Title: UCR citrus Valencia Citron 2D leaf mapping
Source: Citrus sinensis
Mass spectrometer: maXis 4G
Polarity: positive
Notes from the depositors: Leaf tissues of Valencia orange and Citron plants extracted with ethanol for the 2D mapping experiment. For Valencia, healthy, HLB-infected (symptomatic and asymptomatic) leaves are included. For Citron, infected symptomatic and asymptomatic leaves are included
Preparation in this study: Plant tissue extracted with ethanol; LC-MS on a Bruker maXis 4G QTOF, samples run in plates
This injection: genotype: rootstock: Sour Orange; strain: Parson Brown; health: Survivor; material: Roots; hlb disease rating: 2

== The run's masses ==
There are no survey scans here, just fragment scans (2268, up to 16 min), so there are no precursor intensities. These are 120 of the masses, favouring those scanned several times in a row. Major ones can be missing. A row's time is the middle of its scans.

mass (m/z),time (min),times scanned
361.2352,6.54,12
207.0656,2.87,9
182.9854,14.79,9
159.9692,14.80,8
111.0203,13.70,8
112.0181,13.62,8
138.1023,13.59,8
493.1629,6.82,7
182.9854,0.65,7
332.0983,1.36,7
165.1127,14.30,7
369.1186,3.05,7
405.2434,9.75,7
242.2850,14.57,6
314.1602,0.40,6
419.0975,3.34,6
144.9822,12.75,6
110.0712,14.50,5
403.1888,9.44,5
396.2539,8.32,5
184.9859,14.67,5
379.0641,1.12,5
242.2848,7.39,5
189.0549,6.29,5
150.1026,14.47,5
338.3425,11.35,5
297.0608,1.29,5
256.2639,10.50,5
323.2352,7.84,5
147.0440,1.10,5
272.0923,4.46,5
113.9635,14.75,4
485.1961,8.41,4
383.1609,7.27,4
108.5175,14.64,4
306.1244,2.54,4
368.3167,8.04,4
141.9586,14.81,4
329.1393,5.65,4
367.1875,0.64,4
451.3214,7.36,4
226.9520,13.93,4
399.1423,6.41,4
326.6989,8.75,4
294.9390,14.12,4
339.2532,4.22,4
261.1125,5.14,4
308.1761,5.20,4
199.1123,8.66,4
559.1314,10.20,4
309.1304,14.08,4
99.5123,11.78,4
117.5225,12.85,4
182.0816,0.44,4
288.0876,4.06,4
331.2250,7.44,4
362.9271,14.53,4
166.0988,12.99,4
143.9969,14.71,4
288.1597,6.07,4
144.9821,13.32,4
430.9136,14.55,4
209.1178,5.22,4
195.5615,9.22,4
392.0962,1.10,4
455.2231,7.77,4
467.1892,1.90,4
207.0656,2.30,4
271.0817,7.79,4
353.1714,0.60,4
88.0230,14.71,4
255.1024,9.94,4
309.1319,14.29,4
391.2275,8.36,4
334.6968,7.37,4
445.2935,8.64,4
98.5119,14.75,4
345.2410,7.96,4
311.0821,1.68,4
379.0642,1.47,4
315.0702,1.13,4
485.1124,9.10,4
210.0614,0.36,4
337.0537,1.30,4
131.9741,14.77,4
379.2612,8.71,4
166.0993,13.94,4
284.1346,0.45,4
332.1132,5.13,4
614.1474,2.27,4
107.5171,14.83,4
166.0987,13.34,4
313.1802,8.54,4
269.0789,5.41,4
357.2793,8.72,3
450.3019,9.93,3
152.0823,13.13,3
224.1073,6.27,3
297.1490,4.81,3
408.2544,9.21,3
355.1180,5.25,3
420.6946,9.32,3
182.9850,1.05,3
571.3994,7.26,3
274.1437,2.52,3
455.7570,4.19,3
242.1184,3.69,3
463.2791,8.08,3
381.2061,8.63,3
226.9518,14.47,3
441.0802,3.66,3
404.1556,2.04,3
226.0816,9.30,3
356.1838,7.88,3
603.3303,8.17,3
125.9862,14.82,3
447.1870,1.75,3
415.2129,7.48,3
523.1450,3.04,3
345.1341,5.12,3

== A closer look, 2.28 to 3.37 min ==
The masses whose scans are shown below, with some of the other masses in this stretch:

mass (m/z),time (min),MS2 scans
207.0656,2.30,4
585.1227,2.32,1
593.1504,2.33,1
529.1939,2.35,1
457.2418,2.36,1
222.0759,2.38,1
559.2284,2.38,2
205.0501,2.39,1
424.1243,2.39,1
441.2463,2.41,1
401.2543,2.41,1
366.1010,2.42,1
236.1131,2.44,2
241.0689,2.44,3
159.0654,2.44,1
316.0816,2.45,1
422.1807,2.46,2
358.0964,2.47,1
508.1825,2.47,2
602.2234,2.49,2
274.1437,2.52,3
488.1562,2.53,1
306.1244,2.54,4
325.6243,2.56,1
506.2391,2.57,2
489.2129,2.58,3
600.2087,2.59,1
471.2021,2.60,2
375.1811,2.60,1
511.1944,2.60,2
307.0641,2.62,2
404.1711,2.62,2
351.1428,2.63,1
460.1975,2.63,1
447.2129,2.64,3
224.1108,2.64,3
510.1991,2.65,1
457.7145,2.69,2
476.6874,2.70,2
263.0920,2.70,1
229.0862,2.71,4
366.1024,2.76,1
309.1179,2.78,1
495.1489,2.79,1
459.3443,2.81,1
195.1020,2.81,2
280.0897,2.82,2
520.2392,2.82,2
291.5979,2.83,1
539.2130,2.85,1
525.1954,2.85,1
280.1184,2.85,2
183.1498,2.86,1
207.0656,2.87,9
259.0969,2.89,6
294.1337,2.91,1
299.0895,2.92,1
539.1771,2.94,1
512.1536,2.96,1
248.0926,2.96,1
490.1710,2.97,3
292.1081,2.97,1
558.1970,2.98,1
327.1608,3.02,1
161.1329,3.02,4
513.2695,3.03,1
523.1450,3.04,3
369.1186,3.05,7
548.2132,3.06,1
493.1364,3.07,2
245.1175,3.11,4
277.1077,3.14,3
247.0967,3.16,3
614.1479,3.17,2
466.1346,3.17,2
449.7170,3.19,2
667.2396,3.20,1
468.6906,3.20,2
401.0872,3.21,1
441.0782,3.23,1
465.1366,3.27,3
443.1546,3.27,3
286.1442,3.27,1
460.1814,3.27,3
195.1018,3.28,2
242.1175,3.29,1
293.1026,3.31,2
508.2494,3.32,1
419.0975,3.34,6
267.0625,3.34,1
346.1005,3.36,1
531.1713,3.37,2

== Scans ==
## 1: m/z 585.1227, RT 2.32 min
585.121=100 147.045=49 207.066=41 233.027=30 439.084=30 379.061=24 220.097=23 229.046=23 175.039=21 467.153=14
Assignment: C26H26NaO14+; most likely C26H26O14 as [M+Na]+. No structure assigned. (p = 0.91).
Peak assignments:
- 147.045 C9H7O2+
- 175.039 C10H7O3+
- 207.066 C11H11O4+
- 233.027 C6H10NaO8+
- 439.084 C17H20NaO12+
- 585.121 C26H26NaO14+ precursor

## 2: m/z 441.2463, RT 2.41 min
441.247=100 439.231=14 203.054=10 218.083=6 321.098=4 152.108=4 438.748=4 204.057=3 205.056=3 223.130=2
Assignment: Ion formula probably C21H38NaO8+.

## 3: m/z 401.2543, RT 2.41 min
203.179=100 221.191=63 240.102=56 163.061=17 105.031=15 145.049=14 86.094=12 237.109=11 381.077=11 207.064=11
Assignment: C21H37O7+; most likely C21H36O7 as [M+H]+. No structure assigned.

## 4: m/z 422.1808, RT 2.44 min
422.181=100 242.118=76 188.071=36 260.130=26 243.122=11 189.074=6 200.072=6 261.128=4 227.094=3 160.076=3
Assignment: C21H28NO8+; most likely C21H27NO8 as [M+H]+. No structure assigned. (p = 0.99). Class: Quinolines and derivatives.
Peak assignments:
- 188.071 C11H10NO2+
- 242.118 C15H16NO2+
- 261.128 C19H17O+
- 422.181 C21H28NO8+ precursor

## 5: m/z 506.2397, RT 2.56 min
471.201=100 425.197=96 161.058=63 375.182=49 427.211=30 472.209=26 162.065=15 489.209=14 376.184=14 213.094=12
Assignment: The ion is C26H36NO9+. (p = 0.99).
Peak assignments:
- 375.182 C24H25NO3+•
- 425.197 C25H29O6+
- 427.211 C25H31O6+
- 471.201 C26H31O8+
- 472.209 C26H32O8+•

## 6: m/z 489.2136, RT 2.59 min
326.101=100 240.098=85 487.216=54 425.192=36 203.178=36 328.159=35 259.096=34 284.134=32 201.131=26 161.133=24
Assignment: Ion formula probably C26H33O9+. A better scan would help confirm this.

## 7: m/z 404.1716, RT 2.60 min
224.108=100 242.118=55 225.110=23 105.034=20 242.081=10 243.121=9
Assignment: [M+H]+ of C21H25NO7; a weak lead is O=C(NCC(OC1OC(CO)C(O)C(O)C1O)c1ccccc1)c1ccccc1 or something close to it. (p = 0.69).
Peak assignments:
- 105.034 C7H5O+
- 224.108 C15H14NO+
- 242.081 C14H12NO3+
- 242.118 C15H16NO2+

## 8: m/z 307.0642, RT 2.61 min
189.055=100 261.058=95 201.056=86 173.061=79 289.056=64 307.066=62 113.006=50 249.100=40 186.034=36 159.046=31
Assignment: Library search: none. No confident formula. Losses from the precursor: CH2O2 to 261.058.

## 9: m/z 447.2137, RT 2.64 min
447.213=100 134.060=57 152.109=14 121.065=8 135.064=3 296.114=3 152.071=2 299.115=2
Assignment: C23H31N2O7+; most likely C23H30N2O7 as [M+H]+. No structure assigned. (p = 0.98). Class: Benzene and substituted derivatives.
Peak assignments:
- 121.065 C8H9O+
- 134.060 C8H8NO+
- 296.114 C14H18NO6+
- 447.213 C23H31N2O7+ precursor
Structure candidates for C23H30N2O7 [M+H]+, most likely first:
- CNCCc1ccc(OC2OC(COC(=O)c3ccccc3NC)C(O)C(O)C2O)cc1 (in silico): 0.18
- not listed: 0.82

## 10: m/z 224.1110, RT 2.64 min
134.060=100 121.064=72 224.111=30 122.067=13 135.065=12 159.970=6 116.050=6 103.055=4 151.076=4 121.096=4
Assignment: The ion is C12H18NOS+. (p = 0.99).
Peak assignments:
- 103.055 C8H7+
- 116.050 C8H6N+
- 121.064 C8H9O+
- 134.060 C8H8NO+
- 224.111 C12H18NOS+ precursor
Structure candidates for C12H17NOS [M+H]+, most likely first:
- S-butyl 2-(methylamino)benzenecarbothioate, CCCCSC(=O)c1ccccc1NC: 0.12
- not listed: 0.88

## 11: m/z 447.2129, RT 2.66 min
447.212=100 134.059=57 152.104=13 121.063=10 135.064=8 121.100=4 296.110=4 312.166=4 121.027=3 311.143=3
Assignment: C23H31N2O7+; most likely C23H30N2O7 as [M+H]+. No structure assigned. (p = 0.92). Class: Benzene and substituted derivatives. A better scan would help confirm this.
Peak assignments:
- 134.059 C8H8NO+
- 447.212 C23H31N2O7+ precursor
Structure candidates for C23H30N2O7 [M+H]+, most likely first:
- CNCCc1ccc(OC2OC(COC(=O)c3ccccc3NC)C(O)C(O)C2O)cc1 (in silico): 0.16
- not listed: 0.84

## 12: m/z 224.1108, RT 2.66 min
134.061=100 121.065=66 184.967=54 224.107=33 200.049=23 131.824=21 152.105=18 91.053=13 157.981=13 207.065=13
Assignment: C12H18NOS+; most likely C12H17NOS as [M+H]+. No structure assigned. (p = 0.84).
Peak assignments:
- 91.053 C7H7+
- 121.065 C8H9O+
- 134.061 C8H8NO+

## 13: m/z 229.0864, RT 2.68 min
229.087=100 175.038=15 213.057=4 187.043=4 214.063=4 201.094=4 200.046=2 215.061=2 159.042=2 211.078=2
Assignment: C14H13O3+; most likely C14H12O3 as [M+H]+. No structure assigned. (p = 0.80). Class: Coumarins and derivatives. A better scan would help confirm this.
Peak assignments:
- 175.038 C10H7O3+
- 200.046 C12H8O3+•
- 214.063 C13H10O3+•
- 229.087 C14H13O3+ precursor
Structure candidates for C14H12O3 [M+H]+, most likely first:
- Seselin, CC1(C)C=Cc2c(ccc3ccc(=O)oc23)O1: 0.08
- angenomalin, C=C(C)C1Cc2c(ccc3ccc(=O)oc23)O1: 0.07
- not listed: 0.85

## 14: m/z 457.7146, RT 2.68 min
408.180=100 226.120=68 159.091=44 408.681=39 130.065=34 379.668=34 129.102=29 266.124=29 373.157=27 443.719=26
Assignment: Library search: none. No confident formula. Losses from the precursor: C6H6 to 379.668. Fragments with one fitting formula: 130.065 C9H8N+, 129.102 C6H13N2O+. Possible markers: 130.065 (indole methylene).

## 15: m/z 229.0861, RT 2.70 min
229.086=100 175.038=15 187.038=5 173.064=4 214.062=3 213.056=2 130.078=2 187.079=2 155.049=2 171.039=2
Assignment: The ion is C14H13O3+.

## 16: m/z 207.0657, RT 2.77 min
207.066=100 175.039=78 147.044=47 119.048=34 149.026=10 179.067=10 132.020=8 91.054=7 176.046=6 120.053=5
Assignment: The ion is C11H11O4+. (p = 0.98). Class: Cinnamic acids and derivatives. A better scan would help confirm this.
Peak assignments:
- 91.054 C7H7+
- 119.048 C8H7O+
- 147.044 C9H7O2+
- 175.039 C10H7O3+
- 207.066 C11H11O4+ precursor

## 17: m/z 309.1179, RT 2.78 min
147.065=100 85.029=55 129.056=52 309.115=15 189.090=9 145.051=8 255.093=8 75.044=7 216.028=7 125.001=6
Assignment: The ion is C12H21O9+. (p = 0.99).
Peak assignments:
- 75.044 C3H7O2+
- 85.029 C4H5O2+
- 147.065 C6H11O4+
- 309.115 C12H21O9+ precursor

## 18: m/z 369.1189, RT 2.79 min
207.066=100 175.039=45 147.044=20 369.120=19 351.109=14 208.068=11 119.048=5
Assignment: The ion is C17H21O9+. (p = 1.00). Class: Cinnamic acids and derivatives.
Peak assignments:
- 147.044 C9H7O2+
- 175.039 C10H7O3+
- 207.066 C11H11O4+
- 369.120 C17H21O9+ precursor

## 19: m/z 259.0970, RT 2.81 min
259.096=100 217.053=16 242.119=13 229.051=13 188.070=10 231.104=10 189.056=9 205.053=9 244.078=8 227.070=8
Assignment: The ion is C15H15O4+.

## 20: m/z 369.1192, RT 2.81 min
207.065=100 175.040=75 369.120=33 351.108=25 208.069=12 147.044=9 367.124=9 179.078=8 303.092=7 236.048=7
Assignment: C17H21O9+; most likely C17H20O9 as [M+H]+. No structure assigned. (p = 0.83). Class: Cinnamic acids and derivatives.
Peak assignments:
- 147.044 C9H7O2+
- 175.040 C10H7O3+
- 207.065 C11H11O4+
- 351.108 C17H19O8+
- 369.120 C17H21O9+ precursor

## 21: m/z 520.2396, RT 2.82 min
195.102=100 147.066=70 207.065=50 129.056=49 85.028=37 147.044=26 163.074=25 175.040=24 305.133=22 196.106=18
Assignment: C23H38NO12+; most likely C23H34O12 as [M+NH4]+. No structure assigned. A better scan would help confirm this. (p = 0.77).
Peak assignments:
- 85.028 C4H5O2+
- 147.044 C9H7O2+
- 147.066 C6H11O4+
- 163.074 C10H11O2+
- 195.102 C11H15O3+
- 207.065 C11H11O4+
Structure candidates for C23H34O12 [M+NH4]+, most likely first:
- C=CCc1cc(OC)c(OC2OC(COC3OC(C)C(O)C(O)C3O)C(O)C(O)C2O)c(OC)c1: 0.27
- CC=Cc1cc(OC)c(OC2OC(COC3OC(C)C(O)C(O)C3O)C(O)C(O)C2O)c(OC)c1: 0.05
- not listed: 0.68

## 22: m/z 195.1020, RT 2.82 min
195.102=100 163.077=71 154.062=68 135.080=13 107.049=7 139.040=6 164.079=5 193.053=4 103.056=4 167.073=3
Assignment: The ion is C11H15O3+. A better scan would help confirm this. (p = 0.98).
Peak assignments:
- 107.049 C7H7O+
- 135.080 C9H11O+
- 139.040 C7H7O3+
- 154.062 C8H10O3+•
- 195.102 C11H15O3+ precursor

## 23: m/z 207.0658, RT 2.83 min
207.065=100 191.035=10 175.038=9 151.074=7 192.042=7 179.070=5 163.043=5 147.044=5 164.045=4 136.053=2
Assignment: The ion is C11H11O4+. A better scan would help confirm this.

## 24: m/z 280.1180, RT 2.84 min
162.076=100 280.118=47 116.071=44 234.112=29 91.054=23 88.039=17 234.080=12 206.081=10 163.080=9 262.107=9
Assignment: C14H18NO5+; most likely C14H17NO5 as [M+H]+. No structure assigned. (p = 0.99). Class: Carboxylic acids and derivatives.
Peak assignments:
- 88.039 C3H6NO2+
- 91.054 C7H7+
- 116.071 C5H10NO2+
- 162.076 C6H12NO4+
- 206.081 C11H12NO3+
- 234.112 C13H16NO3+
- 262.107 C14H16NO4+
- 280.118 C14H18NO5+ precursor
Structure candidates for C14H17NO5 [M+H]+, most likely first:
- 4-ethoxy-4-oxo-2-[(2-phenylacetyl)amino]butanoic acid, CCOC(=O)CC(NC(=O)Cc1ccccc1)C(=O)O: 0.25
- CCOC(=O)C(CC(=O)O)NC(=O)Cc1ccccc1 (in silico): 0.12
- not listed: 0.63

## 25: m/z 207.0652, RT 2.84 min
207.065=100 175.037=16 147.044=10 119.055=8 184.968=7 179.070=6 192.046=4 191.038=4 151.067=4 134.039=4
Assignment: The ion is C11H11O4+.

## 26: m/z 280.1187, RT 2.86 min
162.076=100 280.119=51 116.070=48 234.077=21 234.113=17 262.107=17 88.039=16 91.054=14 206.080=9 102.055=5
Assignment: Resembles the [M+H]+ spectrum of N-Phenylacetylglutamic acid (O=C(O)CCC(NC(=O)Cc1ccccc1)C(=O)O, m/z 266.1023); the precursor differs by +CH2. That gives C14H17NO5 ([M+H]+). The scaffold is a hypothesis.
Peak assignments:
- 88.039 C3H6NO2+
- 91.054 C7H7+
- 102.055 C4H8NO2+
- 116.070 C5H10NO2+
- 162.076 C6H12NO4+
- 234.113 C13H16NO3+
- 262.107 C14H16NO4+
- 280.119 C14H18NO5+ precursor

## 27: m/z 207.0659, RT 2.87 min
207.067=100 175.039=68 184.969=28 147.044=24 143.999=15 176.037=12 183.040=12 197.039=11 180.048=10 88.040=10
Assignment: The ion is C11H11O4+.

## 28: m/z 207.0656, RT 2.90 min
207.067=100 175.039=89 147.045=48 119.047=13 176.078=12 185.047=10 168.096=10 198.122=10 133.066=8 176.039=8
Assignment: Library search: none. No confident formula. Losses from the precursor: CH4O to 175.039.

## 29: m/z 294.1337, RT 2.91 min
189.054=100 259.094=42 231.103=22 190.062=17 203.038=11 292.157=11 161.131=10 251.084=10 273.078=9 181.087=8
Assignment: Ion formula probably C15H20NO5+. (p = 0.84).
Peak assignments:
- 181.087 C10H13O3+
- 189.054 C11H9O3+
- 190.062 C11H10O3+•

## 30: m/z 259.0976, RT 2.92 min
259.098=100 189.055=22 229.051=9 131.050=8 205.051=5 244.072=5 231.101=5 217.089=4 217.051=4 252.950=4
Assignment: The ion is C15H15O4+. (p = 0.99).
Peak assignments:
- 131.050 C9H7O+
- 189.055 C11H9O3+
- 231.101 C14H15O3+
- 244.072 C14H12O4+•
- 259.098 C15H15O4+ precursor

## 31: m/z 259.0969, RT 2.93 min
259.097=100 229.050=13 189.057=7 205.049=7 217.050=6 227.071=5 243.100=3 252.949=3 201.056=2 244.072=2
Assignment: C15H15O4+; most likely C15H14O4 as [M+H]+. No structure assigned. (p = 0.71).
Peak assignments:
- 205.049 C11H9O4+
- 217.050 C12H9O4+
- 227.071 C14H11O3+
- 229.050 C13H9O4+
- 244.072 C14H12O4+•
- 259.097 C15H15O4+ precursor

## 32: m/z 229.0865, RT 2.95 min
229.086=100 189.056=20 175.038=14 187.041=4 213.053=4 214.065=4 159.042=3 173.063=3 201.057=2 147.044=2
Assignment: The ion is C14H13O3+.

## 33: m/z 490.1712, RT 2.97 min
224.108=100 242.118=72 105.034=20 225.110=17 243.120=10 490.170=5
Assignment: Ion formula probably C24H28NO10+. (p = 0.77).
Peak assignments:
- 105.034 C7H5O+
- 224.108 C15H14NO+
- 242.118 C15H16NO2+
- 490.170 C24H28NO10+ precursor

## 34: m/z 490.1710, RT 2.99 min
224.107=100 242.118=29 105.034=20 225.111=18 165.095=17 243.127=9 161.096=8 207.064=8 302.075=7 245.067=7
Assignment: C24H28NO10+; most likely C24H27NO10 as [M+H]+. No structure assigned. A better scan would help confirm this. (p = 0.72).
Peak assignments:
- 105.034 C7H5O+
- 161.096 C11H13O+
- 224.107 C15H14NO+
- 242.118 C15H16NO2+
Structure candidates for C24H27NO10 [M+H]+, most likely first:
- O=C(O)CC(=O)OCC1OC(OC(CNC(=O)c2ccccc2)c2ccccc2)C(O)C(O)C1O (in silico): 0.14
- not listed: 0.86

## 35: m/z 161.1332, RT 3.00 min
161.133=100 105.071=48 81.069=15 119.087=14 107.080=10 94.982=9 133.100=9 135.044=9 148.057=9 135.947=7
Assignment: The ion is C12H17+. A better scan would help confirm this.

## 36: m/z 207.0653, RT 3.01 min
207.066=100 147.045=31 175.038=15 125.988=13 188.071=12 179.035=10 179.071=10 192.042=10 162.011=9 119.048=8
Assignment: The ion is C11H11O4+. May be an in-source fragment.

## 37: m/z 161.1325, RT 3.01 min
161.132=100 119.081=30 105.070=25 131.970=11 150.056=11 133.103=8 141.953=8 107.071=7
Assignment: The ion is C12H17+. A better scan would help confirm this.

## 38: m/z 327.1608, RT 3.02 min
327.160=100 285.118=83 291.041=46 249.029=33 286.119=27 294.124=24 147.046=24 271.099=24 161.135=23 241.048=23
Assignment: The ion is C20H23O4+. A better scan would help confirm this. Some main peaks are unassigned, so the spectrum may be mixed.

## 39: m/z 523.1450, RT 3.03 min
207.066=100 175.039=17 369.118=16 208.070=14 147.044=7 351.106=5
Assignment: C24H27O13+; most likely C24H26O13 as [M+H]+. No structure assigned. (p = 0.99). Class: Organooxygen compounds.
Peak assignments:
- 147.044 C9H7O2+
- 175.039 C10H7O3+
- 207.066 C11H11O4+
- 351.106 C17H19O8+
- 369.118 C17H21O9+

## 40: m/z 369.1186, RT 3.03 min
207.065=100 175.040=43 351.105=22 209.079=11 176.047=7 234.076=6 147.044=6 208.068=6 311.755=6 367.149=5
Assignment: The ion is C17H21O9+. May be an in-source fragment. (p = 0.95).
Peak assignments:
- 147.044 C9H7O2+
- 175.040 C10H7O3+
- 207.065 C11H11O4+

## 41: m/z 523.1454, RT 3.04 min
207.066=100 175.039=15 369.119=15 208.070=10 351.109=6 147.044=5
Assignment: C24H27O13+; most likely C24H26O13 as [M+H]+. No structure assigned. (p = 0.99). Class: Organooxygen compounds.
Peak assignments:
- 147.044 C9H7O2+
- 175.039 C10H7O3+
- 207.066 C11H11O4+
- 369.119 C17H21O9+

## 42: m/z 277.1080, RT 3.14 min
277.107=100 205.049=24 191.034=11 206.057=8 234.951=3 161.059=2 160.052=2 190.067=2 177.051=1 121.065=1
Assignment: C15H17O5+; most likely C15H16O5 as [M+H]+. No structure assigned. (p = 0.98). Class: Coumarins and derivatives.
Peak assignments:
- 121.065 C8H9O+
- 161.059 C10H9O2+
- 191.034 C10H7O4+
- 205.049 C11H9O4+
- 206.057 C11H10O4+•
- 277.107 C15H17O5+ precursor

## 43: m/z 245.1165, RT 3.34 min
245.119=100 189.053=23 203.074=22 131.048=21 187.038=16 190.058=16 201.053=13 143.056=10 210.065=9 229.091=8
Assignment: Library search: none. No confident formula. Losses from the precursor: C4H8 to 189.053.

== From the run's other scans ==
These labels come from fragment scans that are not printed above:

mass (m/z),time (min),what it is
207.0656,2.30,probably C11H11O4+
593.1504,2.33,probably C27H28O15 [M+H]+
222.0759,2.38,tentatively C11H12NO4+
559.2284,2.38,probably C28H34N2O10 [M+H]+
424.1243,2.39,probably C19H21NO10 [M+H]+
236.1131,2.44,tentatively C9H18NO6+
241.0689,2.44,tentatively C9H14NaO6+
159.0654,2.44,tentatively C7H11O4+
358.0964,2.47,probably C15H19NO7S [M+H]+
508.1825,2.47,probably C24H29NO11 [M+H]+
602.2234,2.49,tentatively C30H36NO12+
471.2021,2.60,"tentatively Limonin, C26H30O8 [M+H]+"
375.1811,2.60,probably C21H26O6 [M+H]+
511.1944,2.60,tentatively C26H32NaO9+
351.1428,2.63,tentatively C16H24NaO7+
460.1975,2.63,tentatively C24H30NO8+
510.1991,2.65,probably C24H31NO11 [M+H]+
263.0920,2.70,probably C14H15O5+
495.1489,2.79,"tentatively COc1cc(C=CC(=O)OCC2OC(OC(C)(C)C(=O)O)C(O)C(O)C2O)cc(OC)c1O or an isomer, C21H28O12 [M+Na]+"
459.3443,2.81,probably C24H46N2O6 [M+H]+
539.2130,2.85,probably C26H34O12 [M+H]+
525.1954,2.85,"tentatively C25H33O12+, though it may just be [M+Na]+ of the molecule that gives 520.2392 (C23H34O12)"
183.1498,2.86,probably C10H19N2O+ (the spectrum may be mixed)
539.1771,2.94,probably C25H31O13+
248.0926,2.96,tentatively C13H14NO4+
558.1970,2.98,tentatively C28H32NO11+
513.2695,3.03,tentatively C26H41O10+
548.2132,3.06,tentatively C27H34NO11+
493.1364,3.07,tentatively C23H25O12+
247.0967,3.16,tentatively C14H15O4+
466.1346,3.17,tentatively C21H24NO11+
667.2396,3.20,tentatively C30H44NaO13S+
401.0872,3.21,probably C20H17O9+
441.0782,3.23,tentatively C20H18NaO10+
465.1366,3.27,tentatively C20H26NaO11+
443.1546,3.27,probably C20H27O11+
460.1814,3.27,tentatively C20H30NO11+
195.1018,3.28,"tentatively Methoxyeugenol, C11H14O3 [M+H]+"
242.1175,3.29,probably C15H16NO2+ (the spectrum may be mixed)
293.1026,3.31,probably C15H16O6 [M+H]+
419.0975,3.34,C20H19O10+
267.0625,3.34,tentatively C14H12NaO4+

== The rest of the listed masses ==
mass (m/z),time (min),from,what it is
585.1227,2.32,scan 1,probably C26H26O14 [M+Na]+
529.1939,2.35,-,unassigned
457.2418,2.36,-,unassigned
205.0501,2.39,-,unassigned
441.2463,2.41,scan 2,tentatively C21H38NaO8+
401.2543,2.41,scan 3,probably C21H36O7 [M+H]+
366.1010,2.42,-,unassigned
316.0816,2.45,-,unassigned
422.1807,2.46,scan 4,probably C21H27NO8 [M+H]+
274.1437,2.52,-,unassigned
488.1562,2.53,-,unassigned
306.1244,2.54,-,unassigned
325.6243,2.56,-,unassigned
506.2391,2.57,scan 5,C26H36NO9+
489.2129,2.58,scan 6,tentatively C26H33O9+
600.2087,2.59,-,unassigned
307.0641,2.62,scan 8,unassigned
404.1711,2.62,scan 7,"tentatively O=C(NCC(OC1OC(CO)C(O)C(O)C1O)c1ccccc1)c1ccccc1 or an isomer, C21H25NO7 [M+H]+"
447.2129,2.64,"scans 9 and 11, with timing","probably C23H30N2O7 [M+H]+, though it may just be [2M+H]+ of the molecule that gives 224.1108 (C12H17NOS)"
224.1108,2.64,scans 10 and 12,probably C12H17NOS [M+H]+
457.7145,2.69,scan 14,unassigned
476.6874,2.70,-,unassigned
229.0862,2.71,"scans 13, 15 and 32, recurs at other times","probably C14H12O3 [M+H]+ (perhaps background, or a peak's tail)"
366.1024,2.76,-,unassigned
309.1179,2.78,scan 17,C12H21O9+
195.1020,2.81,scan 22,probably C11H15O3+
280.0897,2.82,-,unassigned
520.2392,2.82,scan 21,probably C23H34O12 [M+NH4]+
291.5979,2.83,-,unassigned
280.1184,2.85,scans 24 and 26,probably C14H17NO5 [M+H]+
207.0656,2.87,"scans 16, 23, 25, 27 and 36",probably C11H11O4+
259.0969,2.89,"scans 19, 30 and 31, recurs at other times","probably C15H14O4 [M+H]+ (perhaps background, or a peak's tail)"
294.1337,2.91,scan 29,tentatively C15H20NO5+
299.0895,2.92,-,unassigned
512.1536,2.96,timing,probably [M+Na]+ of the molecule that gives 490.1710 (C24H27NO10)
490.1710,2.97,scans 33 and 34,probably C24H27NO10 [M+H]+
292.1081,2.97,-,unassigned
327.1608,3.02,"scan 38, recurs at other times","probably C20H23O4+ (the spectrum may be mixed) (perhaps background, or a peak's tail)"
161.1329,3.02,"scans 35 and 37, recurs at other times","probably C12H17+ (perhaps background, or a peak's tail)"
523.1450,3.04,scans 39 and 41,probably C24H26O13 [M+H]+
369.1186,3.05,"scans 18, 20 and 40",probably C17H20O9 [M+H]+
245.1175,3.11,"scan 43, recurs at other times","unassigned (perhaps background, or a peak's tail)"
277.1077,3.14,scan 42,probably C15H16O5 [M+H]+
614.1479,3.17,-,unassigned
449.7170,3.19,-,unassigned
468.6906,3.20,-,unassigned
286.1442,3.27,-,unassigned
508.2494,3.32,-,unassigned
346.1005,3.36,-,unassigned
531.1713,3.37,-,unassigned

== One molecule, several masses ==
- At 2.97 min, 2 masses probably come from one molecule, C24H27NO10: 490.1710 [M+H]+ and 512.1536 [M+Na]+.